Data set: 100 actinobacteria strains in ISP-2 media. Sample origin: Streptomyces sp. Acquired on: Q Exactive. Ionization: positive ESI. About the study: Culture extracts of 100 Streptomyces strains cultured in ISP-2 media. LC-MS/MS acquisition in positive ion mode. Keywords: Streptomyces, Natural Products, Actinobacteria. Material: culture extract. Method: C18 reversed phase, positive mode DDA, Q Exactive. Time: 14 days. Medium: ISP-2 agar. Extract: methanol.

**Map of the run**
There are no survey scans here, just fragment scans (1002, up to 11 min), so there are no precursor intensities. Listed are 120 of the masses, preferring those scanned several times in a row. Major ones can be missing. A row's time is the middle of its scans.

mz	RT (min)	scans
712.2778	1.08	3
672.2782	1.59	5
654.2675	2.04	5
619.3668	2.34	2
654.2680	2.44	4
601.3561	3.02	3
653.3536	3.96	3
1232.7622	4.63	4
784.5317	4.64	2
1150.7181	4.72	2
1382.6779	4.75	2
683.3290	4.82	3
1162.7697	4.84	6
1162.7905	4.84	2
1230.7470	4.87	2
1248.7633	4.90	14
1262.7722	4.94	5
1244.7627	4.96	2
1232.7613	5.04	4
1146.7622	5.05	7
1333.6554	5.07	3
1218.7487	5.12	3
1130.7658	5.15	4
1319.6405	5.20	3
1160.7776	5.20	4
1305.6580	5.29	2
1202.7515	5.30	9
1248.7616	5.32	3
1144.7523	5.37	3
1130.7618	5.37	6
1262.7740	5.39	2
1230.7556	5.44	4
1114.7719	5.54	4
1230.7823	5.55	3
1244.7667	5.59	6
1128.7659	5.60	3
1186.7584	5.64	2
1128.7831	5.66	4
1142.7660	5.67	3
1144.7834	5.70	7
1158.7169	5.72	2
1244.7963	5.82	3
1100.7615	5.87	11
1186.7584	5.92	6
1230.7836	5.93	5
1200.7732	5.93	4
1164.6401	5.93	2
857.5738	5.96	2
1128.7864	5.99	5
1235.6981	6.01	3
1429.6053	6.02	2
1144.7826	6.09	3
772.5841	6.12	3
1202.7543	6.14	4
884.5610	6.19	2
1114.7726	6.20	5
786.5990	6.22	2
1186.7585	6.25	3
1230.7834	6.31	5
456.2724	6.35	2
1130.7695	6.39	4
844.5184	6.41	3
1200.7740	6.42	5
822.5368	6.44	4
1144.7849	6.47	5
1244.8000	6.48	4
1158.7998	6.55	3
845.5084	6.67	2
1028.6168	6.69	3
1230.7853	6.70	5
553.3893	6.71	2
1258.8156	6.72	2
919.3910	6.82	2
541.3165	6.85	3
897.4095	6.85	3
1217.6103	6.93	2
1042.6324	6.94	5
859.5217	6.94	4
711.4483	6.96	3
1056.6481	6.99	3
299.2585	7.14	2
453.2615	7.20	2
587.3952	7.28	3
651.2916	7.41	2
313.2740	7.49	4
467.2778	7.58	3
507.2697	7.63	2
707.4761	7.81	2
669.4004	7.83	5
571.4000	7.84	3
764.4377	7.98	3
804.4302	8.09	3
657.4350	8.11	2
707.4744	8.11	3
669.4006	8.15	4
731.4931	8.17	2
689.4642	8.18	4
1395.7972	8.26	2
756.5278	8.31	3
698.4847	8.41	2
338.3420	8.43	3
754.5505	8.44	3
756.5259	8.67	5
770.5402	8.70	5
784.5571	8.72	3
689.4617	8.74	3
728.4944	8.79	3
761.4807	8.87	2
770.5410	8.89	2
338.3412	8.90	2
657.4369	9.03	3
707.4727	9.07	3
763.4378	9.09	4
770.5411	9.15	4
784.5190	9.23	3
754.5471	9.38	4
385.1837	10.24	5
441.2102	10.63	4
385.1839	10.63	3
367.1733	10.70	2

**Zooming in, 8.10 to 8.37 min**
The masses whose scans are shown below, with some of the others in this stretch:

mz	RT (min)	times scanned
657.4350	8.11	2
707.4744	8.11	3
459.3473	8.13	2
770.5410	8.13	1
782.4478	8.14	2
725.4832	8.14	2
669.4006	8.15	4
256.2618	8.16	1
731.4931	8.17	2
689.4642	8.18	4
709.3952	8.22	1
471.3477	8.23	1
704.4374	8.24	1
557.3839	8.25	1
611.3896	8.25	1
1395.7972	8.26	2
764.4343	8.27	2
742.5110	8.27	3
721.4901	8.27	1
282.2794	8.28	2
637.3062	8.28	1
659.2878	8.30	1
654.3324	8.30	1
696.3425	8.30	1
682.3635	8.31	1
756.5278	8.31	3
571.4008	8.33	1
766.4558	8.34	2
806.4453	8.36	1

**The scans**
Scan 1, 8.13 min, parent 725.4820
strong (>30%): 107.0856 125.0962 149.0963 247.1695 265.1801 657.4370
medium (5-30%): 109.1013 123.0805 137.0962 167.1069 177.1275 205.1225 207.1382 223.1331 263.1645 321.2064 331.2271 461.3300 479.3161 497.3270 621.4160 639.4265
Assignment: [M+H]+ of C40H68O11; a weak lead is Nigericin, COC1CC(CC2CCC(C)C(C(C)C(=O)O)O2)OC2(OC(C)(C3CCC(C)(C4OC(C5OC(O)(CO)C(C)CC5C)CC4C)O3)CC2C)C1C or something close to it.
Assigned peaks:
m/z 657.4370 C39H61O8+
m/z 639.4265 C39H59O7+
m/z 621.4160 C39H57O6+
m/z 331.2271 C21H31O3+
m/z 321.2064 C19H29O4+
m/z 265.1801 C16H25O3+
m/z 263.1645 C16H23O3+
m/z 247.1695 C16H23O2+
m/z 223.1331 C13H19O3+
m/z 207.1382 C13H19O2+
m/z 205.1225 C13H17O2+
m/z 177.1275 C12H17O+
m/z 167.1069 C10H15O2+
m/z 149.0963 C10H13O+
m/z 137.0962 C9H13O+
m/z 125.0962 C8H13O+
m/z 123.0805 C8H11O+
m/z 109.1013 C8H13+
m/z 107.0856 C8H11+
Ranked candidates for C40H68O11 [M+H]+:
Nigericin, COC1CC(CC2CCC(C)C(C(C)C(=O)O)O2)OC2(OC(C)(C3CCC(C)(C4OC(C5OC(O)(CO)C(C)CC5C)CC4C)O3)CC2C)C1C: 0.19
Abierixin, COC1CC(CC(O)CCC(C)C=C(C)C(=O)O)OC2(OC(C)(C3CCC(C)(C4OC(C5OC(O)(CO)C(C)CC5C)CC4C)O3)CC2C)C1C: 0.13
CC1CC(C)C(O)(CO)OC1C1CC(C)C(C2(C)CCC(C3(C)CC(C)C4(OC(CC5CCC(C)C(C(C)C(=O)O)O5)CC(CO)C4C)O3)O2)O1: 0.04
something else: 0.64

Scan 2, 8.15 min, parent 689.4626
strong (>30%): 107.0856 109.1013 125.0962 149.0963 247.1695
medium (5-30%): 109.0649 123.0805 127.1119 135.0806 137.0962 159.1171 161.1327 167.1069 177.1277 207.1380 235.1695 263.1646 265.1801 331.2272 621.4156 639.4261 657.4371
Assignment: Elutes with scan 1, and together they fit one molecule, C40H68O11, as [M+H]+ there and [M+H-2H2O]+ here. So this ion is probably C40H65O9+.
Assigned peaks:
m/z 657.4371 C39H61O8+ loss of CH4O
m/z 639.4261 C39H59O7+
m/z 621.4156 C39H57O6+
m/z 331.2272 C21H31O3+
m/z 265.1801 C16H25O3+
m/z 263.1646 C16H23O3+
m/z 247.1695 C16H23O2+
m/z 235.1695 C15H23O2+
m/z 207.1380 C13H19O2+
m/z 177.1277 C12H17O+
m/z 167.1069 C10H15O2+
m/z 161.1327 C12H17+
m/z 159.1171 C12H15+
m/z 149.0963 C10H13O+
m/z 137.0962 C9H13O+
m/z 135.0806 C9H11O+
m/z 127.1119 C8H15O+
m/z 125.0962 C8H13O+
m/z 123.0805 C8H11O+
m/z 109.1013 C8H13+
m/z 109.0649 C7H9O+
m/z 107.0856 C8H11+
Ranked candidates:
Nigericin, COC1CC(CC2CCC(C)C(C(C)C(=O)O)O2)OC2(OC(C)(C3CCC(C)(C4OC(C5OC(O)(CO)C(C)CC5C)CC4C)O3)CC2C)C1C as [M+H-2H2O]+: 0.20
COC1CC(CC2CCC(C)C(C(C)C(=O)O)O2)OC2(OC(C)(C3CCC(C)(C4OC(C5OC(C=O)C(C)CC5C)CC4C)O3)CC2C)C1C as [M+H-H2O]+: 0.07
Abierixin, COC1CC(CC(O)CCC(C)C=C(C)C(=O)O)OC2(OC(C)(C3CCC(C)(C4OC(C5OC(O)(CO)C(C)CC5C)CC4C)O3)CC2C)C1C as [M+H-2H2O]+: 0.06
something else: 0.67

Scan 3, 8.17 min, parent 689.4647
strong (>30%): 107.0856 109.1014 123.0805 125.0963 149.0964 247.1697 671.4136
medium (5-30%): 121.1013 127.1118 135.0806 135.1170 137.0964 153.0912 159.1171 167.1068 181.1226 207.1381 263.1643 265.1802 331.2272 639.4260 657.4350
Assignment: Elutes with scan 1, and the two masses fit one molecule, C40H68O11, as [M+H]+ there and [M+H-2H2O]+ here. That would make the ion C40H65O9+.
Assigned peaks:
m/z 657.4350 C39H61O8+ loss of CH4O
m/z 639.4260 C39H59O7+
m/z 331.2272 C21H31O3+
m/z 265.1802 C16H25O3+
m/z 263.1643 C16H23O3+
m/z 247.1697 C16H23O2+
m/z 207.1381 C13H19O2+
m/z 181.1226 C11H17O2+
m/z 167.1068 C10H15O2+
m/z 159.1171 C12H15+
m/z 153.0912 C9H13O2+
m/z 149.0964 C10H13O+
m/z 137.0964 C9H13O+
m/z 135.1170 C10H15+
m/z 135.0806 C9H11O+
m/z 127.1118 C8H15O+
m/z 125.0963 C8H13O+
m/z 123.0805 C8H11O+
m/z 121.1013 C9H13+
m/z 109.1014 C8H13+
m/z 107.0856 C8H11+
Ranked candidates:
Nigericin, COC1CC(CC2CCC(C)C(C(C)C(=O)O)O2)OC2(OC(C)(C3CCC(C)(C4OC(C5OC(O)(CO)C(C)CC5C)CC4C)O3)CC2C)C1C as [M+H-2H2O]+: 0.20
COC1CC(CC2CCC(C)C(C(C)C(=O)O)O2)OC2(OC(C)(C3CCC(C)(C4OC(C5OC(C=O)C(C)CC5C)CC4C)O3)CC2C)C1C as [M+H-H2O]+: 0.07
Abierixin, COC1CC(CC(O)CCC(C)C=C(C)C(=O)O)OC2(OC(C)(C3CCC(C)(C4OC(C5OC(O)(CO)C(C)CC5C)CC4C)O3)CC2C)C1C as [M+H-2H2O]+: 0.06
something else: 0.67

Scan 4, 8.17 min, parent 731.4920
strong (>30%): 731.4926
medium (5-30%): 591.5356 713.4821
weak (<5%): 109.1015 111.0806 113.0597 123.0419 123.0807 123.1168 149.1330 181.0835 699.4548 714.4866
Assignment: Neutral losses: H2O to 713.4821. Fragments with one fitting formula: 123.0807 C8H11O+. Candidate ion formulas, none certain: C37H72NaO12+ 0.26. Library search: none.

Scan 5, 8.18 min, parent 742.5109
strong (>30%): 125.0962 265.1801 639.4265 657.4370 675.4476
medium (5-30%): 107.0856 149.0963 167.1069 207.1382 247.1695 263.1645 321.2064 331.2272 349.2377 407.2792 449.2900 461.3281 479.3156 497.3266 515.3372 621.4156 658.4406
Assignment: Tentatively Nigericin, COC1CC(CC2CCC(C)C(C(C)C(=O)O)O2)OC2(OC(C)(C3CCC(C)(C4OC(C5OC(O)(CO)C(C)CC5C)CC4C)O3)CC2C)C1C (C40H68O11, [M+NH4]+).
Assigned peaks:
m/z 675.4476 C39H63O9+
m/z 657.4370 C39H61O8+
m/z 639.4265 C39H59O7+
m/z 461.3281 C28H45O5+
m/z 449.2900 C26H41O6+
m/z 407.2792 C24H39O5+
m/z 349.2377 C21H33O4+
m/z 331.2272 C21H31O3+
m/z 321.2064 C19H29O4+
m/z 265.1801 C16H25O3+
m/z 263.1645 C16H23O3+
m/z 247.1695 C16H23O2+
m/z 207.1382 C13H19O2+
m/z 167.1069 C10H15O2+
m/z 149.0963 C10H13O+
m/z 125.0962 C8H13O+
m/z 107.0856 C8H11+
Ranked candidates for C40H68O11 [M+NH4]+:
Nigericin, COC1CC(CC2CCC(C)C(C(C)C(=O)O)O2)OC2(OC(C)(C3CCC(C)(C4OC(C5OC(O)(CO)C(C)CC5C)CC4C)O3)CC2C)C1C: 0.53
Abierixin, COC1CC(CC(O)CCC(C)C=C(C)C(=O)O)OC2(OC(C)(C3CCC(C)(C4OC(C5OC(O)(CO)C(C)CC5C)CC4C)O3)CC2C)C1C: 0.14
something else: 0.33

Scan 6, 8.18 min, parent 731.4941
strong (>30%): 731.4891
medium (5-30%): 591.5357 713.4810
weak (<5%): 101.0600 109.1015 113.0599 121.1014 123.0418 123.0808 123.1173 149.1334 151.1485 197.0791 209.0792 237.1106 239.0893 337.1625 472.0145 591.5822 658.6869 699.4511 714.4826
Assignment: Fragments with one fitting formula: 151.1485 C11H19+, 123.1173 C9H15+, 123.0808 C8H11O+, 121.1014 C9H13+, 113.0599 C6H9O2+, 109.1015 C8H13+. Candidate ion formulas, none certain: C38H68N4NaO8+ 0.10. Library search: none.

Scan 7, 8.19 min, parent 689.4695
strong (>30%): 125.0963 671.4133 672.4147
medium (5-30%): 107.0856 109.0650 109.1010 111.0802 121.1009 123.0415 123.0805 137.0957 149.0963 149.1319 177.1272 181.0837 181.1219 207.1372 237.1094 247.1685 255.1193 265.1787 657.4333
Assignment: Elutes with scan 1, and the two masses fit one molecule, C40H68O11, as [M+H]+ there and [M+H-2H2O]+ here. From this scan alone: Fragments with one fitting formula: 149.1319 C11H17+, 149.0963 C10H13O+, 125.0963 C8H13O+, 121.1009 C9H13+, 109.1010 C8H13+, 109.0650 C7H9O+, 107.0856 C8H11+. Formula: undetermined. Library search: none.

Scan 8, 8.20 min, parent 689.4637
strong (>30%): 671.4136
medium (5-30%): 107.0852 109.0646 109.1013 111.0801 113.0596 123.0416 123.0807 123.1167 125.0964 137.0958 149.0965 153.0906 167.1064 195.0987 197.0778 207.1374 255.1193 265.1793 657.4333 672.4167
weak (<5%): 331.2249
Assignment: Appears at about the same time as scan 1, and together they fit one molecule, C40H68O11, as [M+H]+ there and [M+H-2H2O]+ here. That would make the ion C40H65O9+.

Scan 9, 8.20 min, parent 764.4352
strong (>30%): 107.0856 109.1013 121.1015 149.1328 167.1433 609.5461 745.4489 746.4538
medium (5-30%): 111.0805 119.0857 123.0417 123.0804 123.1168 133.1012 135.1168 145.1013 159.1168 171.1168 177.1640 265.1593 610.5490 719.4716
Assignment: Fragments with one fitting formula: 171.1168 C13H15+, 167.1433 C11H19O+, 159.1168 C12H15+, 149.1328 C11H17+, 145.1013 C11H13+, 135.1168 C10H15+, 133.1012 C10H13+, 123.1168 C9H15+, 121.1015 C9H13+, 119.0857 C9H11+, 109.1013 C8H13+, 107.0856 C8H11+. Formula: undetermined. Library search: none.

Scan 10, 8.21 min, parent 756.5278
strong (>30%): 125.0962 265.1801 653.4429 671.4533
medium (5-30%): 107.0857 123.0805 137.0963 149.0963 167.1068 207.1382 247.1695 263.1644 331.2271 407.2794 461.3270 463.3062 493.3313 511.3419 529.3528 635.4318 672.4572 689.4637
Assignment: [M+NH4]+ of C41H70O11; a weak lead is COC1CC(CCC2CCC(C)C(C(C)C(=O)O)O2)OC2(OC(C)(C3CCC(C)(C4OC(C5OC(O)(CO)C(C)CC5C)CC4C)O3)CC2C)C1C or something close to it.
Assigned peaks:
m/z 689.4637 C40H65O9+
m/z 671.4533 C40H63O8+
m/z 653.4429 C40H61O7+
m/z 463.3062 C27H43O6+
m/z 461.3270 C28H45O5+
m/z 407.2794 C24H39O5+
m/z 331.2271 C21H31O3+
m/z 265.1801 C16H25O3+
m/z 263.1644 C16H23O3+
m/z 247.1695 C16H23O2+
m/z 207.1382 C13H19O2+
m/z 167.1068 C10H15O2+
m/z 149.0963 C10H13O+
m/z 137.0963 C9H13O+
m/z 125.0962 C8H13O+
m/z 123.0805 C8H11O+
m/z 107.0857 C8H11+

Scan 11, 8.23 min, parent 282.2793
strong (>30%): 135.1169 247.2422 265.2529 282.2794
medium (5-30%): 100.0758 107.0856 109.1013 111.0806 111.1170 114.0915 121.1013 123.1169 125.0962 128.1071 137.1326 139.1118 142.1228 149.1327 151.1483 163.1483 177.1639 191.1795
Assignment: A weak lead: FA 18:1 amide, C18H35NO, [M+H]+.
Assigned peaks:
m/z 282.2794 C18H36NO+ precursor
m/z 265.2529 C18H33O+ loss of NH3
m/z 247.2422 C18H31+ loss of H2O + NH3
m/z 151.1483 C11H19+ loss of C7H17NO
m/z 149.1327 C11H17+
m/z 142.1228 C8H16NO+ loss of C10H20
m/z 139.1118 C9H15O+ loss of C9H21N
m/z 137.1326 C10H17+ loss of C8H19NO
m/z 135.1169 C10H15+
m/z 128.1071 C7H14NO+ loss of C11H22
m/z 125.0962 C8H13O+ loss of C10H23N
m/z 123.1169 C9H15+ loss of C9H21NO
m/z 121.1013 C9H13+
m/z 114.0915 C6H12NO+ loss of C12H24
m/z 111.1170 C8H15+ loss of C10H21NO
m/z 111.0806 C7H11O+ loss of C11H25N
m/z 109.1013 C8H13+ loss of C10H23NO
m/z 107.0856 C8H11+
m/z 100.0758 C5H10NO+ loss of C13H26

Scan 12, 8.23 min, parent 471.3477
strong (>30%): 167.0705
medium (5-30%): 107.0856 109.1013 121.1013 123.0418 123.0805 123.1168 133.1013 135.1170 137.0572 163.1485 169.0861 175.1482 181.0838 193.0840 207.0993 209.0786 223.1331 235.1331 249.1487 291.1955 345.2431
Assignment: Likely formula C30H46O4 ([M+H]+, ion C30H47O4+).
Assigned peaks:
m/z 345.2431 C22H33O3+ loss of C8H14O
m/z 291.1955 C18H27O3+ loss of C12H20O
m/z 249.1487 C15H21O3+
m/z 235.1331 C14H19O3+
m/z 223.1331 C13H19O3+
m/z 175.1482 C13H19+
m/z 169.0861 C9H13O3+
m/z 167.0705 C9H11O3+
m/z 163.1485 C12H19+
m/z 135.1170 C10H15+
m/z 133.1013 C10H13+
m/z 123.1168 C9H15+
m/z 123.0805 C8H11O+
m/z 121.1013 C9H13+
m/z 109.1013 C8H13+
m/z 107.0856 C8H11+

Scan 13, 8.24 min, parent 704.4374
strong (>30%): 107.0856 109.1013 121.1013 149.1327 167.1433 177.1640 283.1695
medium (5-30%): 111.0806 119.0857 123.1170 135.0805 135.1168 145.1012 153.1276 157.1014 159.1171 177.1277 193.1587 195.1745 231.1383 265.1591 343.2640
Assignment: Likely formula C39H58O10 ([M+NH4]+, ion C39H62NO10+). Another ion of the same compound would help confirm this.
Assigned peaks:
m/z 343.2640 C23H35O2+
m/z 283.1695 C19H23O2+
m/z 265.1591 C19H21O+
m/z 231.1383 C15H19O2+
m/z 195.1745 C13H23O+
m/z 193.1587 C13H21O+
m/z 177.1640 C13H21+
m/z 177.1277 C12H17O+
m/z 167.1433 C11H19O+
m/z 159.1171 C12H15+
m/z 157.1014 C12H13+
m/z 153.1276 C10H17O+
m/z 149.1327 C11H17+
m/z 145.1012 C11H13+
m/z 135.1168 C10H15+
m/z 135.0805 C9H11O+
m/z 123.1170 C9H15+
m/z 121.1013 C9H13+
m/z 119.0857 C9H11+
m/z 111.0806 C7H11O+
m/z 109.1013 C8H13+
m/z 107.0856 C8H11+

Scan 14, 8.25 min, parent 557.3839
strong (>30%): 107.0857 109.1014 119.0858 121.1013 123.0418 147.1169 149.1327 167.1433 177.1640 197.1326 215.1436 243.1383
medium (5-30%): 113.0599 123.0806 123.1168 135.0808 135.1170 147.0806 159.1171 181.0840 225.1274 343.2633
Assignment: Tentative composition C34H53O6+.
Assigned peaks:
m/z 343.2633 C23H35O2+
m/z 243.1383 C16H19O2+
m/z 225.1274 C16H17O+
m/z 215.1436 C15H19O+
m/z 197.1326 C15H17+
m/z 177.1640 C13H21+
m/z 167.1433 C11H19O+
m/z 159.1171 C12H15+
m/z 149.1327 C11H17+
m/z 147.1169 C11H15+
m/z 147.0806 C10H11O+
m/z 135.1170 C10H15+
m/z 135.0808 C9H11O+
m/z 123.1168 C9H15+
m/z 123.0806 C8H11O+
m/z 121.1013 C9H13+
m/z 119.0858 C9H11+
m/z 113.0599 C6H9O2+
m/z 109.1014 C8H13+
m/z 107.0857 C8H11+

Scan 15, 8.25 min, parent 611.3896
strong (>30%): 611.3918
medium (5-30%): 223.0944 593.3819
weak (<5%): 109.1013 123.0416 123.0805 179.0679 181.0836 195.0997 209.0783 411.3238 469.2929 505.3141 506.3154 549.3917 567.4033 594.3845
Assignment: Neutral losses: H2O to 593.3819. Candidate ion formulas, none certain: C35H56NaO7+ 0.67. The first would be C35H56O7 as [M+Na]+. Assuming C35H56NaO7+: assigned ions: 593.3819 C35H54NaO6+, 567.4033 C34H56NaO5+, 549.3917 C34H54NaO4+, 411.3238 C26H44NaO2+, 223.0944 C10H16NaO4+, 209.0783 C9H14NaO4+, 195.0997 C9H16NaO3+, 181.0836 C8H14NaO3+, 179.0679 C8H12NaO3+, 123.0805 C8H11O+, 123.0416 C5H8NaO2+, 109.1013 C8H13+. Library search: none.

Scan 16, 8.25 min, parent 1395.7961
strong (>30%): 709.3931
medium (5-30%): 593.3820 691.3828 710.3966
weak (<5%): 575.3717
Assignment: Comes out with scan 13, and the two masses fit one molecule, C39H58O10, as [M+NH4]+ there and [2M+Na]+ here. That would make the ion C78H116NaO20+.

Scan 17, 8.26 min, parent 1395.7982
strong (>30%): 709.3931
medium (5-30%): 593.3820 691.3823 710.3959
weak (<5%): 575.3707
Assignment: Comes out with scan 13, and together they fit one molecule, C39H58O10, as [M+NH4]+ there and [2M+Na]+ here. That would make the ion C78H116NaO20+.

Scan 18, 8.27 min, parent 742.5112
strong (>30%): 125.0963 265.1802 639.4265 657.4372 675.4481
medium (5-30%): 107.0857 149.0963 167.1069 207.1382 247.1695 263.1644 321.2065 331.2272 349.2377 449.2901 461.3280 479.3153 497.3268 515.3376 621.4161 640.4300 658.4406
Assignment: Tentatively Nigericin, COC1CC(CC2CCC(C)C(C(C)C(=O)O)O2)OC2(OC(C)(C3CCC(C)(C4OC(C5OC(O)(CO)C(C)CC5C)CC4C)O3)CC2C)C1C (C40H68O11, [M+NH4]+).
Assigned peaks:
m/z 675.4481 C39H63O9+
m/z 657.4372 C39H61O8+
m/z 639.4265 C39H59O7+
m/z 461.3280 C28H45O5+
m/z 449.2901 C26H41O6+
m/z 349.2377 C21H33O4+
m/z 331.2272 C21H31O3+
m/z 321.2065 C19H29O4+
m/z 265.1802 C16H25O3+
m/z 263.1644 C16H23O3+
m/z 247.1695 C16H23O2+
m/z 207.1382 C13H19O2+
m/z 167.1069 C10H15O2+
m/z 149.0963 C10H13O+
m/z 125.0963 C8H13O+
m/z 107.0857 C8H11+
Ranked candidates for C40H68O11 [M+NH4]+:
Nigericin, COC1CC(CC2CCC(C)C(C(C)C(=O)O)O2)OC2(OC(C)(C3CCC(C)(C4OC(C5OC(O)(CO)C(C)CC5C)CC4C)O3)CC2C)C1C: 0.53
Abierixin, COC1CC(CC(O)CCC(C)C=C(C)C(=O)O)OC2(OC(C)(C3CCC(C)(C4OC(C5OC(O)(CO)C(C)CC5C)CC4C)O3)CC2C)C1C: 0.14
something else: 0.33

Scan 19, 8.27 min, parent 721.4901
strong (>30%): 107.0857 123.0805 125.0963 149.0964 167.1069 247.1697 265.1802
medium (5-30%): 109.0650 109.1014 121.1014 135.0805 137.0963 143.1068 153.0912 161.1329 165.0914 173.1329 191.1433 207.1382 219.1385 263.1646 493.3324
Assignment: Comes out with scan 10, and the two masses fit one molecule, C41H70O11, as [M+NH4]+ there and [M+H-H2O]+ here. So this ion is probably C41H69O10+.
Assigned peaks:
m/z 265.1802 C16H25O3+
m/z 263.1646 C16H23O3+
m/z 247.1697 C16H23O2+
m/z 219.1385 C14H19O2+
m/z 207.1382 C13H19O2+
m/z 191.1433 C13H19O+
m/z 173.1329 C13H17+
m/z 167.1069 C10H15O2+
m/z 165.0914 C10H13O2+
m/z 161.1329 C12H17+
m/z 153.0912 C9H13O2+
m/z 149.0964 C10H13O+
m/z 143.1068 C8H15O2+
m/z 137.0963 C9H13O+
m/z 135.0805 C9H11O+
m/z 125.0963 C8H13O+
m/z 123.0805 C8H11O+
m/z 121.1014 C9H13+
m/z 109.1014 C8H13+
m/z 109.0650 C7H9O+
m/z 107.0857 C8H11+

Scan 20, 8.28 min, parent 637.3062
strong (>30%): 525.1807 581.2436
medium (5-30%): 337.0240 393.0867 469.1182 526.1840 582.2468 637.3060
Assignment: Tentative composition C33H51O8P2+.
Assigned peaks:
m/z 637.3060 C33H51O8P2+ precursor
m/z 581.2436 C29H43O8P2+ loss of C4H8
m/z 525.1807 C25H35O8P2+ loss of C8H16
m/z 469.1182 C21H27O8P2+ loss of C12H24
m/z 393.0867 C15H23O8P2+
m/z 337.0240 C11H15O8P2+
Ranked candidates for C33H50O8P2 [M+H]+:
CC(C)(C)c1ccc(OP2(=O)OCC3(CO2)COP(=O)(Oc2ccc(C(C)(C)C)cc2C(C)(C)C)OC3)c(C(C)(C)C)c1: 0.47
something else: 0.53

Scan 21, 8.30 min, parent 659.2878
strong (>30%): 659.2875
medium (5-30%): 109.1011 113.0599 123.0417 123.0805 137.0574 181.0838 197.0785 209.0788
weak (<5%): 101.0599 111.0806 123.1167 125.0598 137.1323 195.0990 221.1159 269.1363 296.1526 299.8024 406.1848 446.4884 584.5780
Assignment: Fragments with one fitting formula: 137.1323 C10H17+, 123.1167 C9H15+, 113.0599 C6H9O2+, 111.0806 C7H11O+, 109.1011 C8H13+, 101.0599 C5H9O2+. Formula: undetermined. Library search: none.

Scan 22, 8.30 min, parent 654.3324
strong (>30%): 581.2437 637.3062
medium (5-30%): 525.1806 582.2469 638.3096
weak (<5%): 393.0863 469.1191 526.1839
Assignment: Tentative composition C33H54NO8P2+. The call may need more than this one scan.
Assigned peaks:
m/z 637.3062 C33H51O8P2+ loss of NH3
m/z 581.2437 C29H43O8P2+ loss of C4H11N
m/z 525.1806 C25H35O8P2+ loss of C8H19N
Ranked candidates for C33H50O8P2 [M+NH4]+:
CC(C)(C)c1ccc(OP2(=O)OCC3(CO2)COP(=O)(Oc2ccc(C(C)(C)C)cc2C(C)(C)C)OC3)c(C(C)(C)C)c1: 0.30
something else: 0.70

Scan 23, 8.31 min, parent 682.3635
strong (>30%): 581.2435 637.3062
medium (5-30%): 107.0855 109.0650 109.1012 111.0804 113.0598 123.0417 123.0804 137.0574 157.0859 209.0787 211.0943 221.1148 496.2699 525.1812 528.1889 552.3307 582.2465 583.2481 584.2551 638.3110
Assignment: Neutral losses: C2H7N to 637.3062. Fragments with one fitting formula: 109.1012 C8H13+, 109.0650 C7H9O+, 107.0855 C8H11+. Formula: undetermined. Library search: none.

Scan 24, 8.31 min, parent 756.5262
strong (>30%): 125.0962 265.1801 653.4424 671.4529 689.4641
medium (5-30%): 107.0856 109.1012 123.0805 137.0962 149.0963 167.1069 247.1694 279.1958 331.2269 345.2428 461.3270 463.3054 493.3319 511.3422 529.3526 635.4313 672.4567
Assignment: [M+NH4]+ of C41H70O11; a weak lead is COC1CC(CCC2CCC(C)C(C(C)C(=O)O)O2)OC2(OC(C)(C3CCC(C)(C4OC(C5OC(O)(CO)C(C)CC5C)CC4C)O3)CC2C)C1C or something close to it.
Assigned peaks:
m/z 689.4641 C40H65O9+
m/z 671.4529 C40H63O8+
m/z 653.4424 C40H61O7+
m/z 463.3054 C27H43O6+
m/z 461.3270 C28H45O5+
m/z 345.2428 C22H33O3+
m/z 331.2269 C21H31O3+
m/z 279.1958 C17H27O3+
m/z 265.1801 C16H25O3+
m/z 247.1694 C16H23O2+
m/z 167.1069 C10H15O2+
m/z 149.0963 C10H13O+
m/z 137.0962 C9H13O+
m/z 125.0962 C8H13O+
m/z 123.0805 C8H11O+
m/z 109.1012 C8H13+
m/z 107.0856 C8H11+

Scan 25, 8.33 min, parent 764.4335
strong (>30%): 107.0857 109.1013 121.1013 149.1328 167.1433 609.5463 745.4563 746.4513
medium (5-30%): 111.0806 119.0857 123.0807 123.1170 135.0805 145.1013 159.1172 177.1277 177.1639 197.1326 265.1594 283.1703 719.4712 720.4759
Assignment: Fragments with one fitting formula: 167.1433 C11H19O+, 159.1172 C12H15+, 149.1328 C11H17+, 145.1013 C11H13+, 123.1170 C9H15+, 123.0807 C8H11O+, 121.1013 C9H13+, 119.0857 C9H11+, 111.0806 C7H11O+, 109.1013 C8H13+, 107.0857 C8H11+. Formula: undetermined. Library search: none.

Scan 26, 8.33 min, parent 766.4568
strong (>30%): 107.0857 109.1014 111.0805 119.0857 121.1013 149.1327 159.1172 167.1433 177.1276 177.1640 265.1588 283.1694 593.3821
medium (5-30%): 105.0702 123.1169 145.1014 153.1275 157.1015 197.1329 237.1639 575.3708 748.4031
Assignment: Fragments with one fitting formula: 167.1433 C11H19O+, 159.1172 C12H15+, 157.1015 C12H13+, 149.1327 C11H17+, 145.1014 C11H13+, 123.1169 C9H15+, 121.1013 C9H13+, 119.0857 C9H11+, 109.1014 C8H13+, 107.0857 C8H11+, 105.0702 C8H9+. Formula: undetermined. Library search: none.

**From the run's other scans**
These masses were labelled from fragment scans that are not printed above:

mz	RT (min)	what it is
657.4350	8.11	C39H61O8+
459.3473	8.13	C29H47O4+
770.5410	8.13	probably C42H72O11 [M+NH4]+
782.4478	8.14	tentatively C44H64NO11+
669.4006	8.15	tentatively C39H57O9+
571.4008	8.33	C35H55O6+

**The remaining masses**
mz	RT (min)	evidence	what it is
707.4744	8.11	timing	probably [M+H-H2O]+ of the molecule that gives 725.4832 (tentatively Nigericin or an isomer)
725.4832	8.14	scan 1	tentatively Nigericin or an isomer, C40H68O11 [M+H]+
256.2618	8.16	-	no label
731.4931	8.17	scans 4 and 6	no label
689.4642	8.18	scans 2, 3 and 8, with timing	probably [M+H-2H2O]+ of the molecule that gives 725.4832 (tentatively Nigericin or an isomer)
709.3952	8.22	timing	probably [M+Na]+ of the molecule that gives 704.4374 (C39H58O10)
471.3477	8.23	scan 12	probably C30H46O4 [M+H]+
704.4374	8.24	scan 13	probably C39H58O10 [M+NH4]+
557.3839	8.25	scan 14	tentatively C34H53O6+
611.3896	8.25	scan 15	no label
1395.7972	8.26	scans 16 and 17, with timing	probably [2M+Na]+ of the molecule that gives 704.4374 (C39H58O10)
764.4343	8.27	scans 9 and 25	no label
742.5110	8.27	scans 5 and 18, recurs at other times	tentatively Nigericin, C40H68O11 [M+NH4]+ (perhaps background, or a peak's tail)
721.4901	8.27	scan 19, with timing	probably [M+H-H2O]+ of the molecule that gives 756.5278 (C41H70O11)
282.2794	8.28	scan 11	tentatively FA 18:1 amide, C18H35NO [M+H]+, usually a lab contaminant
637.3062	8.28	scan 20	tentatively C33H51O8P2+
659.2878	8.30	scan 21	no label
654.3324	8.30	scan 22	tentatively C33H54NO8P2+
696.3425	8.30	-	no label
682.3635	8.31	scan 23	no label
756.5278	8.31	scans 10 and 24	tentatively COC1CC(CCC2CCC(C)C(C(C)C(=O)O)O2)OC2(OC(C)(C3CCC(C)(C4OC(C5OC(O)(CO)C(C)CC5C)CC4C)O3)CC2C)C1C or an isomer, C41H70O11 [M+NH4]+
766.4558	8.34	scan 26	no label
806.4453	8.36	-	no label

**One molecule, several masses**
- At 8.14 min, 3 masses probably come from one molecule, tentatively Nigericin or an isomer (C40H68O11): 725.4832 [M+H]+, 707.4744 [M+H-H2O]+ and 689.4642 [M+H-2H2O]+.
- At 8.24 min, 3 masses probably come from one molecule, C39H58O10: 704.4374 [M+NH4]+, 709.3952 [M+Na]+ and 1395.7972 [2M+Na]+.
- At 8.31 min, 2 masses probably come from one molecule, tentatively COC1CC(CCC2CCC(C)C(C(C)C(=O)O)O2)OC2(OC(C)(C3CCC(C)(C4OC(C5OC(O)(CO)C(C)CC5C)CC4C)O3)CC2C)C1C or an isomer (C41H70O11): 756.5278 [M+NH4]+ and 721.4901 [M+H-H2O]+.